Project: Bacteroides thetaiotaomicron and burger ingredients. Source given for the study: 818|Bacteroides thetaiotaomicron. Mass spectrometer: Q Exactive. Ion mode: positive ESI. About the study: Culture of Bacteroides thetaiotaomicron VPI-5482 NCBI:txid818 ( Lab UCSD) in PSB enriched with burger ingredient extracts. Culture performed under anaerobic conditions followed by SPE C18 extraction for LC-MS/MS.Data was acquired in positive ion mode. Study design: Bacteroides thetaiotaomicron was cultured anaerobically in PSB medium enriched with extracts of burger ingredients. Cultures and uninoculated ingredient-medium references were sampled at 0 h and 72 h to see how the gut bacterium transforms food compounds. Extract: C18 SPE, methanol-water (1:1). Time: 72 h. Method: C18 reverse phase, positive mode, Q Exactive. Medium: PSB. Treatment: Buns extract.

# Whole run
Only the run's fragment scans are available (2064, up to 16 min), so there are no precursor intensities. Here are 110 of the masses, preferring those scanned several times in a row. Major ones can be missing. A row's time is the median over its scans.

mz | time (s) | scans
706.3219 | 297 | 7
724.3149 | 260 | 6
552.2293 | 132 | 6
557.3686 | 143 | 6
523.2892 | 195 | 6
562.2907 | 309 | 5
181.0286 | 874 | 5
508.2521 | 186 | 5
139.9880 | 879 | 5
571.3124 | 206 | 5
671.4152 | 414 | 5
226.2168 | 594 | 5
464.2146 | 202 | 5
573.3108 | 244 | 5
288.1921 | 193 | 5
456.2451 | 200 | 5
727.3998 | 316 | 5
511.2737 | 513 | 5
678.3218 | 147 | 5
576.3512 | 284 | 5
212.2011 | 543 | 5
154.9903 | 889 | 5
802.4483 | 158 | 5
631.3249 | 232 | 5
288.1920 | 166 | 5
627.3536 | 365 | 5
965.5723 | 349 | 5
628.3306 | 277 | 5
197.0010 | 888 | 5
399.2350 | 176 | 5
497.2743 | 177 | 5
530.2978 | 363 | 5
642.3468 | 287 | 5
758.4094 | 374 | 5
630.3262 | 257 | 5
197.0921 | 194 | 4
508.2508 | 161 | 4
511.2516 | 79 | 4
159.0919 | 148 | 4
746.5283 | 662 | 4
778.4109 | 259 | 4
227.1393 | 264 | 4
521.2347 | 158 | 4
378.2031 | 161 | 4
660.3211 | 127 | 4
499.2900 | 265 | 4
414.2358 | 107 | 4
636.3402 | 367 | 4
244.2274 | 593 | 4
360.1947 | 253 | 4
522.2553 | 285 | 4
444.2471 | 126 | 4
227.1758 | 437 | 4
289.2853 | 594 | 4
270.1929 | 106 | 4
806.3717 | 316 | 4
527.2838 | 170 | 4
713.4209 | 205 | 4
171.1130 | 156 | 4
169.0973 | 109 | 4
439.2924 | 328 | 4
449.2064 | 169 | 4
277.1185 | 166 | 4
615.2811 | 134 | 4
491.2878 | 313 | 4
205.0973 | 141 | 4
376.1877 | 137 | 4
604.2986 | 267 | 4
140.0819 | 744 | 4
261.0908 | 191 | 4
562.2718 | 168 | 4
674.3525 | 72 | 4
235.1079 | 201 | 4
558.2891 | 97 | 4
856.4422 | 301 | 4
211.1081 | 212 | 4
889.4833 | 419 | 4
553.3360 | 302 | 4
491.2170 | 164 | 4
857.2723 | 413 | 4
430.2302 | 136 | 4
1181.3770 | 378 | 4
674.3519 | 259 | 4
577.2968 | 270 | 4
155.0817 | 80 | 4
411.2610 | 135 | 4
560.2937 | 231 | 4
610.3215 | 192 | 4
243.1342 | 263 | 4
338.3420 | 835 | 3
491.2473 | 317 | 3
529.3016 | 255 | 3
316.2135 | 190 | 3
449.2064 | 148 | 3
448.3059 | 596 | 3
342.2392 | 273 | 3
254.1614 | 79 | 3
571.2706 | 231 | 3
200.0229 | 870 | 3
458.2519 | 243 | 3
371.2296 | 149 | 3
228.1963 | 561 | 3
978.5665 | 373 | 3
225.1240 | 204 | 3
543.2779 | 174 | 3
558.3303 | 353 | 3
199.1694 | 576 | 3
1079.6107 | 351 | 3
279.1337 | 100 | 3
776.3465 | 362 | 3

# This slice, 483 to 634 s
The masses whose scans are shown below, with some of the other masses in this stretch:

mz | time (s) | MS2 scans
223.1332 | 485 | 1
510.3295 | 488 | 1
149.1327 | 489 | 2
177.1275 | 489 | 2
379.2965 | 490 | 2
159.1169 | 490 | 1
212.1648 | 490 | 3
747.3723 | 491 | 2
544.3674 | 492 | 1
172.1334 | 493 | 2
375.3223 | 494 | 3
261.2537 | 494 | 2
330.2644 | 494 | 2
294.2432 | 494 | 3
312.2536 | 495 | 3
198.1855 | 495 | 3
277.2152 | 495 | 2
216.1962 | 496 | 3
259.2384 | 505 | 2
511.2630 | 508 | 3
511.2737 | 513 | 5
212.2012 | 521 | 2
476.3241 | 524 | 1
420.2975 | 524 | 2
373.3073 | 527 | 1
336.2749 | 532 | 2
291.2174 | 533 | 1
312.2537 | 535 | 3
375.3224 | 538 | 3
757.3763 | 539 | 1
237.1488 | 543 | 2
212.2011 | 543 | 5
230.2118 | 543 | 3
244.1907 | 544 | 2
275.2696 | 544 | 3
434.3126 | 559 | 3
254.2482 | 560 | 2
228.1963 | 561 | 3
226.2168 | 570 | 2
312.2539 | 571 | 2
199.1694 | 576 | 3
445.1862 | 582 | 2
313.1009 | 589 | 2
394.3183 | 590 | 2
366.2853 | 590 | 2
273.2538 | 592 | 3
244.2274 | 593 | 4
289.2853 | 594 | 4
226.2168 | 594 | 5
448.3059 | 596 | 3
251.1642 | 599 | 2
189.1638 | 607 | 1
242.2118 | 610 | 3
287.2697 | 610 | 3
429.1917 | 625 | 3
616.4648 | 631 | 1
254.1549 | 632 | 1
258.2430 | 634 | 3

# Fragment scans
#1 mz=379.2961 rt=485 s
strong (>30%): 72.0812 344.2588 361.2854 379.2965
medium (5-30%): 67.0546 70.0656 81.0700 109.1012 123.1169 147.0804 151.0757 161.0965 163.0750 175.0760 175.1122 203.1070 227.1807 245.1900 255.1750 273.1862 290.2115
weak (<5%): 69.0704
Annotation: C22H39N2O3+; most likely C22H38N2O3 as [M+H]+. No structure assigned. (p = 0.88).
Assigned peaks: 67.0546: C5H7+; 69.0704: C5H9+; 70.0656: C4H8N+; 72.0812: C4H10N+; 81.0700: C6H9+; 109.1012: C8H13+; 123.1169: C9H15+; 147.0804: C10H11O+; 151.0757: C9H11O2+; 161.0965: C11H13O+; 163.0750: C10H11O2+; 175.0760: C11H11O2+; 175.1122: C12H15O+; 203.1070: C13H15O2+; 245.1900: C17H25O+; 290.2115: C18H28NO2+; 344.2588: C22H34NO2+; 361.2854: C22H37N2O2+; 379.2965: precursor

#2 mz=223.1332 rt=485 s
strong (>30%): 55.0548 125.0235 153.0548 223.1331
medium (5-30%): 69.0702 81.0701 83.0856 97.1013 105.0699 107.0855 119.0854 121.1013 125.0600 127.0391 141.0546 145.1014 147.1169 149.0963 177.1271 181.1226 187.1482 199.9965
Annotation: The ion is C13H19O3+. (p = 0.99).
Assigned peaks: 55.0548: C4H7+; 69.0702: C5H9+; 81.0701: C6H9+; 83.0856: C6H11+; 97.1013: C7H13+; 105.0699: C8H9+; 107.0855: C8H11+; 119.0854: C9H11+; 121.1013: C9H13+; 125.0235: C6H5O3+; 125.0600: C7H9O2+; 127.0391: C6H7O3+; 141.0546: C7H9O3+; 145.1014: C11H13+; 147.1169: C11H15+; 149.0963: C10H13O+; 153.0548: C8H9O3+; 177.1271: C12H17O+; 181.1226: C11H17O2+; 223.1331: precursor

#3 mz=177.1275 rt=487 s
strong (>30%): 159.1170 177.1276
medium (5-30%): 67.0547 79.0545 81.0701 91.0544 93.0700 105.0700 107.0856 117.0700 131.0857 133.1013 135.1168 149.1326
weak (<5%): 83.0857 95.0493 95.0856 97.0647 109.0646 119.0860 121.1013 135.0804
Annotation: The ion is C12H17O+. (p = 1.00).
Assigned peaks: 67.0547: C5H7+; 79.0545: C6H7+; 81.0701: C6H9+; 83.0857: C6H11+; 91.0544: C7H7+; 93.0700: C7H9+; 95.0493: C6H7O+; 95.0856: C7H11+; 97.0647: C6H9O+; 105.0700: C8H9+; 107.0856: C8H11+; 109.0646: C7H9O+; 117.0700: C9H9+; 119.0860: C9H11+; 121.1013: C9H13+; 131.0857: C10H11+; 133.1013: C10H13+; 135.0804: C9H11O+; 135.1168: C10H15+; 149.1326: C11H17+; 159.1170: C12H15+; 177.1276: precursor

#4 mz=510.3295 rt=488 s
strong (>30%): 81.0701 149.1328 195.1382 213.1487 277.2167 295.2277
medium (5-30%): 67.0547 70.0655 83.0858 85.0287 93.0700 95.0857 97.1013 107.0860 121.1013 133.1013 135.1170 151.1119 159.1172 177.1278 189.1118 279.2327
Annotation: C24H48NO10+; most likely C24H44O10 as [M+NH4]+. No structure assigned. (p = 0.98).
Assigned peaks: 67.0547: C5H7+; 81.0701: C6H9+; 83.0858: C6H11+; 85.0287: C4H5O2+; 93.0700: C7H9+; 95.0857: C7H11+; 97.1013: C7H13+; 107.0860: C8H11+; 121.1013: C9H13+; 133.1013: C10H13+; 135.1170: C10H15+; 149.1328: C11H17+; 151.1119: C10H15O+; 159.1172: C12H15+; 177.1278: C12H17O+; 189.1118: C9H17O4+; 195.1382: C12H19O2+; 213.1487: C12H21O3+; 277.2167: C18H29O2+; 279.2327: C18H31O2+

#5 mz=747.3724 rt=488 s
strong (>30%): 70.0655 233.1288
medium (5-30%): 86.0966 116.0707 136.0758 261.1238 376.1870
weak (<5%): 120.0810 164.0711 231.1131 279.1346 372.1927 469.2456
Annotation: The ion is C39H51N6O9+. (p = 0.98). Likely class: Polypeptides.
Assigned peaks: 70.0655: C4H8N+; 86.0966: C5H12N+; 116.0707: C5H10NO2+; 136.0758: C8H10NO+; 233.1288: C13H17N2O2+; 261.1238: C14H17N2O3+; 376.1870: C19H26N3O5+

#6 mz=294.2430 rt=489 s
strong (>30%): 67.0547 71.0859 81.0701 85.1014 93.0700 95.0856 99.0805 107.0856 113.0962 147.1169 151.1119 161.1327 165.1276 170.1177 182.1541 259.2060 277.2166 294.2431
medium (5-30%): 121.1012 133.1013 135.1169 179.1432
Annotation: Best ion formula, uncertain: C18H32NO2+. (p = 0.79).
Assigned peaks: 67.0547: C5H7+; 71.0859: C5H11+; 81.0701: C6H9+; 85.1014: C6H13+; 93.0700: C7H9+; 95.0856: C7H11+; 99.0805: C6H11O+; 107.0856: C8H11+; 113.0962: C7H13O+; 121.1012: C9H13+; 133.1013: C10H13+; 135.1169: C10H15+; 147.1169: C11H15+; 151.1119: C10H15O+; 161.1327: C12H17+; 165.1276: C11H17O+; 170.1177: C9H16NO2+; 179.1432: C12H19O+; 182.1541: C11H20NO+; 259.2060: C18H27O+; 277.2166: C18H29O2+; 294.2431: precursor

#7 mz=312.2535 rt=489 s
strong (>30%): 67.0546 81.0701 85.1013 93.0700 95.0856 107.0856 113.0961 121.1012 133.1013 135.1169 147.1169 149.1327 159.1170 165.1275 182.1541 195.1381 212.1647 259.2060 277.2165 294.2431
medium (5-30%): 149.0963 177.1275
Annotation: The ion is C18H34NO3+. (p = 1.00).
Assigned peaks: 67.0546: C5H7+; 81.0701: C6H9+; 85.1013: C6H13+; 93.0700: C7H9+; 95.0856: C7H11+; 107.0856: C8H11+; 113.0961: C7H13O+; 121.1012: C9H13+; 133.1013: C10H13+; 135.1169: C10H15+; 147.1169: C11H15+; 149.0963: C10H13O+; 149.1327: C11H17+; 159.1170: C12H15+; 165.1275: C11H17O+; 182.1541: C11H20NO+; 195.1381: C12H19O2+; 212.1647: C12H22NO2+; 259.2060: C18H27O+; 277.2165: C18H29O2+; 294.2431: C18H32NO2+

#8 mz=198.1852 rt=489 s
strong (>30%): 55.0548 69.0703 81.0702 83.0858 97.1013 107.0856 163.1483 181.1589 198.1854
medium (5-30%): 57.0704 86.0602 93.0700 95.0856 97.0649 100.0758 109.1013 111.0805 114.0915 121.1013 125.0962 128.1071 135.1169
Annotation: The ion is C12H24NO+. (p = 1.00).
Assigned peaks: 55.0548: C4H7+; 57.0704: C4H9+; 69.0703: C5H9+; 81.0702: C6H9+; 83.0858: C6H11+; 86.0602: C4H8NO+; 93.0700: C7H9+; 95.0856: C7H11+; 97.0649: C6H9O+; 97.1013: C7H13+; 100.0758: C5H10NO+; 107.0856: C8H11+; 109.1013: C8H13+; 111.0805: C7H11O+; 114.0915: C6H12NO+; 121.1013: C9H13+; 125.0962: C8H13O+; 128.1071: C7H14NO+; 135.1169: C10H15+; 163.1483: C12H19+; 181.1589: C12H21O+; 198.1854: precursor

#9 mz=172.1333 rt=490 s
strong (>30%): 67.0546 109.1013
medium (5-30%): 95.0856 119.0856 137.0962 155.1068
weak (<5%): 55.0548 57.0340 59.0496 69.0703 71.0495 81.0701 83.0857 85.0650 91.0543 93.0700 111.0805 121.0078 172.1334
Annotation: The ion is C9H18NO2+. (p = 1.00).
Assigned peaks: 67.0546: C5H7+; 81.0701: C6H9+; 83.0857: C6H11+; 95.0856: C7H11+; 109.1013: C8H13+; 119.0856: C9H11+; 137.0962: C9H13O+; 155.1068: C9H15O2+; 172.1334: precursor

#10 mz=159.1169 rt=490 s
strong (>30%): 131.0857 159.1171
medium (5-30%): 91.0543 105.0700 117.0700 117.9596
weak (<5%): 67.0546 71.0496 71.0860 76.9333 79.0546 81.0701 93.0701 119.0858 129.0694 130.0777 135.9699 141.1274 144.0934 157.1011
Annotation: The ion is C12H15+. (p = 1.00).
Assigned peaks: 67.0546: C5H7+; 79.0546: C6H7+; 81.0701: C6H9+; 91.0543: C7H7+; 93.0701: C7H9+; 105.0700: C8H9+; 117.0700: C9H9+; 131.0857: C10H11+; 159.1171: precursor

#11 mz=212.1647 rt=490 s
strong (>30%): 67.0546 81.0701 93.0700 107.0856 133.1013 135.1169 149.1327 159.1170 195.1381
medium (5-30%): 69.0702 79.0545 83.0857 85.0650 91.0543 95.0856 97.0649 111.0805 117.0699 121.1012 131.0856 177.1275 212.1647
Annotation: The ion is C12H22NO2+. (p = 1.00).
Assigned peaks: 67.0546: C5H7+; 69.0702: C5H9+; 79.0545: C6H7+; 81.0701: C6H9+; 83.0857: C6H11+; 85.0650: C5H9O+; 91.0543: C7H7+; 93.0700: C7H9+; 95.0856: C7H11+; 97.0649: C6H9O+; 107.0856: C8H11+; 111.0805: C7H11O+; 117.0699: C9H9+; 121.1012: C9H13+; 131.0856: C10H11+; 133.1013: C10H13+; 135.1169: C10H15+; 149.1327: C11H17+; 159.1170: C12H15+; 177.1275: C12H17O+; 195.1381: C12H19O2+; 212.1647: precursor

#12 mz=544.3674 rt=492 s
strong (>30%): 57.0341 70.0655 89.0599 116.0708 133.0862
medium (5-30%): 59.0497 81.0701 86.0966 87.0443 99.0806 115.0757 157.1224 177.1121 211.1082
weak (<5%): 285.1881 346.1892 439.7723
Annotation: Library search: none. Candidate ion formulas, none certain: C29H54NO6S+, score 0.68. Assuming C29H54NO6S+: peaks explained: 285.1881 C16H29O2S+, 157.1224 C9H17O2+, 116.0708 C5H10NO2+, 115.0757 C6H11O2+, 99.0806 C6H11O+, 87.0443 C4H7O2+, 86.0966 C5H12N+, 81.0701 C6H9+, 70.0655 C4H8N+, 59.0497 C3H7O+, 57.0341 C3H5O+.

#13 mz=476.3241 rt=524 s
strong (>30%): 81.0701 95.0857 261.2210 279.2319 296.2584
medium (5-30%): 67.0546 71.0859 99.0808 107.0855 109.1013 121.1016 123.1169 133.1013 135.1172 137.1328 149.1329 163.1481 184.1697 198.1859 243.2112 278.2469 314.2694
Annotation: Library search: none. Candidate ion formulas, none certain: C24H46NO8+, score 0.10. Fragments with one fitting formula: 163.1481 C12H19+, 149.1329 C11H17+, 137.1328 C10H17+, 135.1172 C10H15+, 133.1013 C10H13+, 123.1169 C9H15+, 121.1016 C9H13+, 109.1013 C8H13+, 107.0855 C8H11+, 99.0808 C6H11O+, 95.0857 C7H11+, 81.0701 C6H9+, 71.0859 C5H11+, 67.0546 C5H7+.

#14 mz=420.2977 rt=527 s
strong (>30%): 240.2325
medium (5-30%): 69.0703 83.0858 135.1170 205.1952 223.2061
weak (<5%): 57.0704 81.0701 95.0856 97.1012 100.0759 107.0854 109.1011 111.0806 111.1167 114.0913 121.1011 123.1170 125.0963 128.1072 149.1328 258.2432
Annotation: Best ion formula, uncertain: C21H42NO7+. A better scan would help confirm this. (p = 0.72).
Assigned peaks: 69.0703: C5H9+; 81.0701: C6H9+; 83.0858: C6H11+; 95.0856: C7H11+; 97.1012: C7H13+; 109.1011: C8H13+; 135.1170: C10H15+; 149.1328: C11H17+; 205.1952: C15H25+; 223.2061: C15H27O+; 240.2325: C15H30NO+

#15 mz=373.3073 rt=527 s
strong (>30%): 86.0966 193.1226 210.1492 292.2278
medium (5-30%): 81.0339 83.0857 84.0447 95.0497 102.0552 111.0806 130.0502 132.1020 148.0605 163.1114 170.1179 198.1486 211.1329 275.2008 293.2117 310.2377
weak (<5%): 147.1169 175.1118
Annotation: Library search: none. Candidate ion formulas, none certain: C20H41N2O4+, score 0.10. Fragments with one fitting formula: 170.1179 C9H16NO2+, 132.1020 C6H14NO2+, 130.0502 C5H8NO3+, 111.0806 C7H11O+, 102.0552 C4H8NO2+, 95.0497 C6H7O+, 86.0966 C5H12N+, 84.0447 C4H6NO+, 83.0857 C6H11+, 81.0339 C5H5O+. Often a marker: 86.0966 (leucine or isoleucine immonium); isomers are possible.

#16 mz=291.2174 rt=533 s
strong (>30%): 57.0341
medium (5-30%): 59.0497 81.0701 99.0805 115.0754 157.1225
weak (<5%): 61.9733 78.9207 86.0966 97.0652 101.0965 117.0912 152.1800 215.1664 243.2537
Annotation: [M+H]+ of C15H30O5; a weak lead is C=CCOCC(C)OCC(C)OCC(C)OCC(C)O or something close to it. (p = 0.51).
Chance of each structure for C15H30O5 [M+H]+: C=CCOCC(C)OCC(C)OCC(C)OCC(C)O: 40%; 2-[2-[2-(2-prop-2-enoxypropoxy)propoxy]propoxy]propan-1-ol, C=CCOC(C)COC(C)COC(C)COC(C)CO: 18%; other: 42%
Assigned peaks: 57.0341: C3H5O+; 59.0497: C3H7O+; 81.0701: C6H9+; 99.0805: C6H11O+; 115.0754: C6H11O2+; 157.1225: C9H17O2+

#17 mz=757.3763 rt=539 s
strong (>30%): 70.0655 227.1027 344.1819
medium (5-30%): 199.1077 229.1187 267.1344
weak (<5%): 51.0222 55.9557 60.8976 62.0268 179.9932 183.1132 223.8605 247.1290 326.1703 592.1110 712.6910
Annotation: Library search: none. Candidate ion formulas, none certain: C36H57N2O15+, score 0.28. Fragments with one fitting formula: 70.0655 C4H8N+. Often a marker: 70.0655 (proline immonium); isomers are possible.

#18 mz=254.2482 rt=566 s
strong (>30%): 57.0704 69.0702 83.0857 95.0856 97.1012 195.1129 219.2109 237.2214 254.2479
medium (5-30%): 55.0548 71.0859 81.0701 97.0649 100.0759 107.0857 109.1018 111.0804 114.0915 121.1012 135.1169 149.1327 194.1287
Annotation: The ion is C16H32NO+. (p = 1.00). Likely class: Fatty Acyls.
Assigned peaks: 55.0548: C4H7+; 57.0704: C4H9+; 69.0702: C5H9+; 71.0859: C5H11+; 81.0701: C6H9+; 83.0857: C6H11+; 95.0856: C7H11+; 97.0649: C6H9O+; 97.1012: C7H13+; 100.0759: C5H10NO+; 107.0857: C8H11+; 109.1018: C8H13+; 111.0804: C7H11O+; 114.0915: C6H12NO+; 121.1012: C9H13+; 135.1169: C10H15+; 219.2109: C16H27+; 237.2214: C16H29O+; 254.2479: precursor

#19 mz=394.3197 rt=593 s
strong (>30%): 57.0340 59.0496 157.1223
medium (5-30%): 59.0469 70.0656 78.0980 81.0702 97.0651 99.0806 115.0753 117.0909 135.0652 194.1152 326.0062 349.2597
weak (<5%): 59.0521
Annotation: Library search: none. No confident formula. Fragments with one fitting formula: 157.1223 C9H17O2+, 117.0909 C6H13O2+, 115.0753 C6H11O2+, 99.0806 C6H11O+, 97.0651 C6H9O+, 81.0702 C6H9+, 70.0656 C4H8N+, 59.0496 C3H7O+, 57.0340 C3H5O+.

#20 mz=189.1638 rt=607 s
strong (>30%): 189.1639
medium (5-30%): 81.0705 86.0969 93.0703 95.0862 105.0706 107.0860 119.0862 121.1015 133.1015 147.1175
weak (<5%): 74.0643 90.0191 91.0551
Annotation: Possibly a dimer of the ion at 95.0862. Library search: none. No confident formula. Precursor loses C3H6 to 147.1175, C4H8 to 133.1015, C5H8 to 121.1015. Fragments with one fitting formula: 147.1175 C11H15+, 133.1015 C10H13+, 121.1015 C9H13+, 119.0862 C9H11+, 107.0860 C8H11+, 105.0706 C8H9+, 95.0862 C7H11+, 93.0703 C7H9+, 81.0705 C6H9+.

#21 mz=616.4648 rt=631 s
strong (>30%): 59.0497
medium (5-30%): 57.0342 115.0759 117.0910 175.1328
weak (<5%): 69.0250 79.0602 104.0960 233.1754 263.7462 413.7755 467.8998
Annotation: [M+NH4]+ of C30H62O11, probably PPG (10), CC(O)COC(C)COC(C)COC(C)COC(C)COC(C)COC(C)COC(C)COC(C)COC(C)CO. (p = 0.81).
Chance of each structure for C30H62O11 [M+NH4]+: PPG (10), CC(O)COC(C)COC(C)COC(C)COC(C)COC(C)COC(C)COC(C)COC(C)COC(C)CO: 81%; CC(O)COC(C)COC(C)COC(C)COC(C)COCC(C)OCC(C)OCC(C)OCC(C)OCC(C)O: 6%; other: 13%
Assigned peaks: 57.0342: C3H5O+; 59.0497: C3H7O+; 115.0759: C6H11O2+; 117.0910: C6H13O2+; 175.1328: C9H19O3+

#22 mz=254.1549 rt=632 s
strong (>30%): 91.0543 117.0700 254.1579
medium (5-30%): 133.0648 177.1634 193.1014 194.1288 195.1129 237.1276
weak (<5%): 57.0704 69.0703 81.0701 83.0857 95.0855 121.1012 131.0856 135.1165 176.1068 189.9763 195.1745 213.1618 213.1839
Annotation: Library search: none. Candidate ion formulas, none certain: C17H20NO+, score 0.78. Top candidate: [M+H]+ of C17H19NO. Assuming C17H20NO+: peaks explained: 237.1276 C17H17O+, 193.1014 C15H13+, 133.0648 C9H9O+, 117.0700 C9H9+, 91.0543 C7H7+. Precursor loses NH3 to 237.1276.

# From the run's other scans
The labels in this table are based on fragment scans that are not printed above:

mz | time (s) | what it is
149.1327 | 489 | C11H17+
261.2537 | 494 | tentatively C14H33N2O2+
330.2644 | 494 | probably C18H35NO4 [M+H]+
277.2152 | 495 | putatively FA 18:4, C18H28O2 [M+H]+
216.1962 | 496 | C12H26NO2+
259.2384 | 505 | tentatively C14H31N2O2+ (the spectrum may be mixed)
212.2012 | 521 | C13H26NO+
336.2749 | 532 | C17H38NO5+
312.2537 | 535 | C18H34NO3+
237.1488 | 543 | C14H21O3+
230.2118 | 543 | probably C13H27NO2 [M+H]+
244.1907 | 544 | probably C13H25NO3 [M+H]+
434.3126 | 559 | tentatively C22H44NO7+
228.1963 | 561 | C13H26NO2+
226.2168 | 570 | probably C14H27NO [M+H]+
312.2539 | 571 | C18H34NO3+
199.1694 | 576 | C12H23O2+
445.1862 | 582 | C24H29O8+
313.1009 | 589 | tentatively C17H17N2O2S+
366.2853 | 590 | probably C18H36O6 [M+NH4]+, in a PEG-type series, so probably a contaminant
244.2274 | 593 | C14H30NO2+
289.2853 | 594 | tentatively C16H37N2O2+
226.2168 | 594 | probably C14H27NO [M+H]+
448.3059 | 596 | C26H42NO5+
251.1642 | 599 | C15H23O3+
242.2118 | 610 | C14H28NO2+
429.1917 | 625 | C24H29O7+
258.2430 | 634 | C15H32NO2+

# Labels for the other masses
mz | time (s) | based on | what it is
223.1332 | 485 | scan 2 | C13H19O3+
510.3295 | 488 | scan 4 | probably C24H44O10 [M+NH4]+
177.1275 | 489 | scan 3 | C12H17O+
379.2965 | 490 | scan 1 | probably C22H38N2O3 [M+H]+
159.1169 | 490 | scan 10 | C12H15+
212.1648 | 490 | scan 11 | C12H22NO2+
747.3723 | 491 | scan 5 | C39H51N6O9+
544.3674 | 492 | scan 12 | unassigned
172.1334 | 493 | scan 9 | C9H18NO2+
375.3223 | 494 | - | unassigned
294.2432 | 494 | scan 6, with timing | probably [M+H-2H2O]+ of the molecule that gives 330.2644 (C18H35NO4)
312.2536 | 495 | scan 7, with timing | probably [M+H-H2O]+ of the molecule that gives 330.2644 (C18H35NO4)
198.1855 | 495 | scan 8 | C12H24NO+
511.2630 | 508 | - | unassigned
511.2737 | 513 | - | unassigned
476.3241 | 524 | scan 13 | unassigned
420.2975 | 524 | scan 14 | tentatively C21H42NO7+
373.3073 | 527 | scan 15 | unassigned
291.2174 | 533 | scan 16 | tentatively C=CCOCC(C)OCC(C)OCC(C)OCC(C)O or an isomer, C15H30O5 [M+H]+, usually a lab contaminant
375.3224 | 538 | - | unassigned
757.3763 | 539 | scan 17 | unassigned
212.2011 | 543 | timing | probably [M+H-H2O]+ of the molecule that gives 230.2118 (C13H27NO2)
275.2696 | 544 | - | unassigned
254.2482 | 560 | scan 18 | C16H32NO+
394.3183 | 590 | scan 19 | unassigned
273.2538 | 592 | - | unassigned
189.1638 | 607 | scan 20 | unassigned
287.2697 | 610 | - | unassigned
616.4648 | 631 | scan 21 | likely PPG (10), C30H62O11 [M+NH4]+, usually a lab contaminant
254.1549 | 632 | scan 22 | unassigned

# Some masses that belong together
- At 494 s, 3 masses probably come from one molecule, C18H35NO4: 330.2644 [M+H]+, 312.2536 [M+H-H2O]+ and 294.2432 [M+H-2H2O]+.
- At 543 s, 2 masses probably come from one molecule, C13H27NO2: 230.2118 [M+H]+ and 212.2011 [M+H-H2O]+.